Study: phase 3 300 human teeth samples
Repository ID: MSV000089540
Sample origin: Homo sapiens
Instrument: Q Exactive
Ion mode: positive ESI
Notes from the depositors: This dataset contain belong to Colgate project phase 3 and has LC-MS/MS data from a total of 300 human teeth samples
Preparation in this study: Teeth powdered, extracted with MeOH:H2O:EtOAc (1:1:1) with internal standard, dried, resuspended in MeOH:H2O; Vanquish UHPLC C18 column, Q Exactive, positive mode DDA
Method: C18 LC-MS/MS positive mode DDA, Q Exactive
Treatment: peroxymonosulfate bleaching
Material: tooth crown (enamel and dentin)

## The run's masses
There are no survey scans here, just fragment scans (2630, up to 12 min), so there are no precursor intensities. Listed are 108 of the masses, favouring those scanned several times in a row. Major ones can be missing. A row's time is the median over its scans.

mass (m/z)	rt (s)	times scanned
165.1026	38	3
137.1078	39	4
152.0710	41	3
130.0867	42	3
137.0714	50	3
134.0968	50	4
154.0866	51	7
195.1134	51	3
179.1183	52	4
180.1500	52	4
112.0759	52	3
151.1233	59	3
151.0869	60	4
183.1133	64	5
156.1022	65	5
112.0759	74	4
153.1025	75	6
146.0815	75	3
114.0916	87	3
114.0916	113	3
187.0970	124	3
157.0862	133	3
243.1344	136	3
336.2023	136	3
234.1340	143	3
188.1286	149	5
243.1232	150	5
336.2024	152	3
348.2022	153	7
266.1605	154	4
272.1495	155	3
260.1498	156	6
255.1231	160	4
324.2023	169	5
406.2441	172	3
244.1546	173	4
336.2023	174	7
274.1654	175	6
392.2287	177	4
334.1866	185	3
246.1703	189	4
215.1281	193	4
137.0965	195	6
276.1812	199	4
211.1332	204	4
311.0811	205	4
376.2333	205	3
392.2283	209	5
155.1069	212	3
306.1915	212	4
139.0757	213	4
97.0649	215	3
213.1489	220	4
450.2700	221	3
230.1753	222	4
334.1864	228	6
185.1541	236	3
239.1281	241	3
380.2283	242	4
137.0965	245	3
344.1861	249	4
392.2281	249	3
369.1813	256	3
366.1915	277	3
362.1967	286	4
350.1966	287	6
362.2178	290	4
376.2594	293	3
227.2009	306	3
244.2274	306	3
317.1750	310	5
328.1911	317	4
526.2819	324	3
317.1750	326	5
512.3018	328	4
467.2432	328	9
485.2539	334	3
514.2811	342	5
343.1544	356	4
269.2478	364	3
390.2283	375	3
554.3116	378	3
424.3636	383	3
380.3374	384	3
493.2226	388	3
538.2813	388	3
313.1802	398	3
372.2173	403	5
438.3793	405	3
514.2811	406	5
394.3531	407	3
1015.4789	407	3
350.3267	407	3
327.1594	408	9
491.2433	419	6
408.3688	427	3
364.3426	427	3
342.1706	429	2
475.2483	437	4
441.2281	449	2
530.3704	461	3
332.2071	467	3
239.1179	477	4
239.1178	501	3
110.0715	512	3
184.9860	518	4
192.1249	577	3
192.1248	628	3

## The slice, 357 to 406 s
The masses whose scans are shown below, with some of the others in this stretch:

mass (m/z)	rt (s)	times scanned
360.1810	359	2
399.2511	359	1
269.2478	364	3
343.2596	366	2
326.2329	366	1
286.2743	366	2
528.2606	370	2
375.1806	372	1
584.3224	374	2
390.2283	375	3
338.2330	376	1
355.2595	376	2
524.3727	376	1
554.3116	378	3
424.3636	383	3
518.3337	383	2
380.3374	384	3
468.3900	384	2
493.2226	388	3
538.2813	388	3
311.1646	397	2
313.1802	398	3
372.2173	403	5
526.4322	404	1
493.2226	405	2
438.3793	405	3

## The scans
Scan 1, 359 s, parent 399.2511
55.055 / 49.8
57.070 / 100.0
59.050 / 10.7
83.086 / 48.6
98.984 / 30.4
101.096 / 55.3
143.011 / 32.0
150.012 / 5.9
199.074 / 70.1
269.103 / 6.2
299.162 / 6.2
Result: [M+H]+, C18H39O7P, CCCCOCCOP(=O)(OCCOCCCC)OCCOCCCC, Tri(butoxyethyl)phosphate [level 2].
Peaks: 55.055 C4H7+; 57.070 C4H9+; 59.050 C3H7O+; 83.086 C6H11+; 98.984 H4O4P+; 101.096 C6H13O+; 143.011 C2H8O5P+; 199.074 C6H16O5P+; 299.162 C12H28O6P+ (loss of C6H12O)

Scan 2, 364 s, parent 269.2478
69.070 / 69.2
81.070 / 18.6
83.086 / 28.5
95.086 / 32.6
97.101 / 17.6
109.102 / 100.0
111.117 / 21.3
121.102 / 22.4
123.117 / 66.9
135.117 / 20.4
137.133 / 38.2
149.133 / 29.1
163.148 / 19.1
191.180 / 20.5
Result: C17H33O2+; most likely C17H32O2 as [M+H]+. No structure assigned.
Structure candidates for C17H32O2 [M+H]+, most likely first: CC(O)CC1C(C)(O)CCC2C(C)(C)CCCC21C (0.16); other (0.84)
Peaks: 69.070 C5H9+; 81.070 C6H9+ (loss of C11H24O2); 83.086 C6H11+ (loss of C11H22O2); 95.086 C7H11+ (loss of C10H22O2); 97.101 C7H13+ (loss of C10H20O2); 109.102 C8H13+ (loss of C9H20O2); 111.117 C8H15+ (loss of C9H18O2); 121.102 C9H13+; 123.117 C9H15+ (loss of C8H18O2); 135.117 C10H15+; 137.133 C10H17+ (loss of C7H16O2); 191.180 C14H23+

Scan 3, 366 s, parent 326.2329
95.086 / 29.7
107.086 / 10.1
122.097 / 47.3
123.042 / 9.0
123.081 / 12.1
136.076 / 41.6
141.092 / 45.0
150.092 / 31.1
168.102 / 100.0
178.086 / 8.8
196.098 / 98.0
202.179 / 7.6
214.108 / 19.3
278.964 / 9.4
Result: C18H32NO4+; most likely C18H31NO4 as [M+H]+. No structure assigned.
Peaks: 95.086 C7H11+; 107.086 C8H11+; 122.097 C8H12N+; 136.076 C8H10NO+ (loss of C10H22O3); 141.092 C8H13O2+ (loss of C10H19NO2); 150.092 C9H12NO+ (loss of C9H20O3); 168.102 C9H14NO2+ (loss of C9H18O2); 178.086 C10H12NO2+; 196.098 C10H14NO3+ (loss of C8H18O); 214.108 C10H16NO4+ (loss of C8H16)

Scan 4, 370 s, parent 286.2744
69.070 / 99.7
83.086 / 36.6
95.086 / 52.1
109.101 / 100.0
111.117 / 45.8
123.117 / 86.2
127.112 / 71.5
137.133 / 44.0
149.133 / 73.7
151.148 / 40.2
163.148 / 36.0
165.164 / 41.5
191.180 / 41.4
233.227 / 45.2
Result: Elutes with scan 2, and the two masses fit one molecule, C17H32O2, as [M+H]+ there and [M+NH4]+ here. The ion is then C17H36NO2+.
Peaks: 69.070 C5H9+; 83.086 C6H11+; 95.086 C7H11+; 109.101 C8H13+; 111.117 C8H15+ (loss of C9H21NO2); 123.117 C9H15+; 127.112 C8H15O+ (loss of C9H21NO); 137.133 C10H17+; 149.133 C11H17+; 151.148 C11H19+; 191.180 C14H23+; 233.227 C17H29+ (loss of 2 H2O + NH3)

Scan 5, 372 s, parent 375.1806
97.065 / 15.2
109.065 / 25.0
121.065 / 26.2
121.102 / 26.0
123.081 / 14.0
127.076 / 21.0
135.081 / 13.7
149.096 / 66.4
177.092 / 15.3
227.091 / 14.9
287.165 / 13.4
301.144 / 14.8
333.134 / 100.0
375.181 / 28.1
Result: Composition C21H27O6+; not identified further.
Peaks: 97.065 C6H9O+; 109.065 C7H9O+; 121.065 C8H9O+; 121.102 C9H13+; 127.076 C7H11O2+; 135.081 C9H11O+; 149.096 C10H13O+; 177.092 C11H13O2+ (loss of C10H14O4); 227.091 C11H15O5+ (loss of C10H12O); 287.165 C18H23O3+ (loss of C3H4O3); 301.144 C18H21O4+ (loss of C3H6O2); 333.134 C18H21O6+ (loss of C3H6); 375.181 C21H27O6+ (precursor)

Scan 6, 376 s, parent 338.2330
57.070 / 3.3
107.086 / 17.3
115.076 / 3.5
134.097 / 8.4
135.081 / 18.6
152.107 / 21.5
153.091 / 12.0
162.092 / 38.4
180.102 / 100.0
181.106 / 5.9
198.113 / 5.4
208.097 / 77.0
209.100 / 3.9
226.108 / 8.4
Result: Composition C19H32NO4+; not identified further.
Peaks: 107.086 C8H11+; 134.097 C9H12N+; 135.081 C9H11O+; 152.107 C9H14NO+ (loss of C10H18O3); 153.091 C9H13O2+ (loss of C10H19NO2); 162.092 C10H12NO+ (loss of C9H20O3); 180.102 C10H14NO2+ (loss of C9H18O2); 198.113 C10H16NO3+ (loss of C9H16O); 208.097 C11H14NO3+ (loss of C8H18O); 226.108 C11H16NO4+ (loss of C8H16)

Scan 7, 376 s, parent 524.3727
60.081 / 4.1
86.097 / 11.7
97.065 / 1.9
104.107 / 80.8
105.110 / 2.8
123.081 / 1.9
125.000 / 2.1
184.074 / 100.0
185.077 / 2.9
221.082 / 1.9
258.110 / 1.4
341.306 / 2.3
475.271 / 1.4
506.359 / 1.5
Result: Lipid: LPC 18:0 (C26H54NO7P, [M+H]+).
Peaks: 60.081 C3H10N+; 86.097 C5H12N+; 104.107 C5H14NO+; 184.074 C5H15NO4P+

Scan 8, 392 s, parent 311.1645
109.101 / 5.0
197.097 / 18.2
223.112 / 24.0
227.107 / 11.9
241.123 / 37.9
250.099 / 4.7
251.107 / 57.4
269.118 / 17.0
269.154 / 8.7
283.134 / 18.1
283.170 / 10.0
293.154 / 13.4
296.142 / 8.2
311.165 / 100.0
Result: Composition C20H23O3+; not identified further.
Peaks: 109.101 C8H13+; 197.097 C14H13O+ (loss of C6H10O2); 223.112 C16H15O+ (loss of C4H8O2); 227.107 C15H15O2+ (loss of C5H8O); 241.123 C16H17O2+ (loss of C4H6O); 251.107 C17H15O2+ (loss of C3H8O); 269.118 C17H17O3+ (loss of C3H6); 269.154 C18H21O2+ (loss of C2H2O); 283.134 C18H19O3+ (loss of C2H4); 283.170 C19H23O2+ (loss of CO); 293.154 C20H21O2+ (loss of H2O); 296.142 C19H20O3+•; 311.165 C20H23O3+ (precursor)

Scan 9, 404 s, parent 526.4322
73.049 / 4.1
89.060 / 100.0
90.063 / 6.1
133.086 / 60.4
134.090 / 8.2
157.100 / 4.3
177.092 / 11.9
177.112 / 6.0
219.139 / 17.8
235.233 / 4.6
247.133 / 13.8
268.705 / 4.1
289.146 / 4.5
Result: [M+NH4]+ of C27H56O8; a weak lead is CCCCCCCCCCCCCOCCOCCOCCOCCOCCOCCOCCO or something close to it. Likely class: Organooxygen compounds. This scan alone may not settle the call.
Peaks: 177.092 C11H13O2+; 219.139 C14H19O2+

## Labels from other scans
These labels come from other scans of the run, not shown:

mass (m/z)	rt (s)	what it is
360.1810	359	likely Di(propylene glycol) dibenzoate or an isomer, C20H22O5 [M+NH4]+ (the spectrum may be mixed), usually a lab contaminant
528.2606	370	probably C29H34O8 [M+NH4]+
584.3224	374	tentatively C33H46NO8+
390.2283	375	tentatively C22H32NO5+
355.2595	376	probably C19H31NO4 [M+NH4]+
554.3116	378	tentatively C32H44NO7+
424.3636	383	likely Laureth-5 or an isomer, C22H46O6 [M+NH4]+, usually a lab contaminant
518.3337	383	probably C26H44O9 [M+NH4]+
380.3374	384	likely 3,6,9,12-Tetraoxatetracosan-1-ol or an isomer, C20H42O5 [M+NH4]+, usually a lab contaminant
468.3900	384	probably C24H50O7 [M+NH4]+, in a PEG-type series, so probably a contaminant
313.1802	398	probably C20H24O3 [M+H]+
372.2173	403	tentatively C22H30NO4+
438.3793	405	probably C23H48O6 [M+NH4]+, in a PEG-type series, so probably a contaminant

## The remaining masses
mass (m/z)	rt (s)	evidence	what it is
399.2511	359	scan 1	putatively Tri(butoxyethyl)phosphate, C18H39O7P [M+H]+, usually a lab contaminant
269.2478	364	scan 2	probably C17H32O2 [M+H]+
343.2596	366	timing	probably [M+NH4]+ of the molecule that gives 326.2329 (C18H31NO4)
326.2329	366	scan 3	probably C18H31NO4 [M+H]+
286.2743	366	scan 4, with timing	probably [M+NH4]+ of the molecule that gives 269.2478 (C17H32O2)
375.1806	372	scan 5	C21H27O6+
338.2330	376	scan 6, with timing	probably [M+H]+ of the molecule that gives 355.2595 (C19H31NO4)
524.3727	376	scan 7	LPC 18:0, C26H54NO7P [M+H]+
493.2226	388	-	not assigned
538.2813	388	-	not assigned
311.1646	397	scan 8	C20H23O3+
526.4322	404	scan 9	tentatively CCCCCCCCCCCCCOCCOCCOCCOCCOCCOCCOCCO or an isomer, C27H56O8 [M+NH4]+, usually a lab contaminant
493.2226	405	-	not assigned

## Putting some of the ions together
- At 364 s, 2 masses probably come from one molecule, C17H32O2: 269.2478 [M+H]+ and 286.2743 [M+NH4]+.
- At 366 s, 2 masses probably come from one molecule, C18H31NO4: 326.2329 [M+H]+ and 343.2596 [M+NH4]+.
- At 376 s, 2 masses probably come from one molecule, C19H31NO4: 355.2595 [M+NH4]+ and 338.2330 [M+H]+.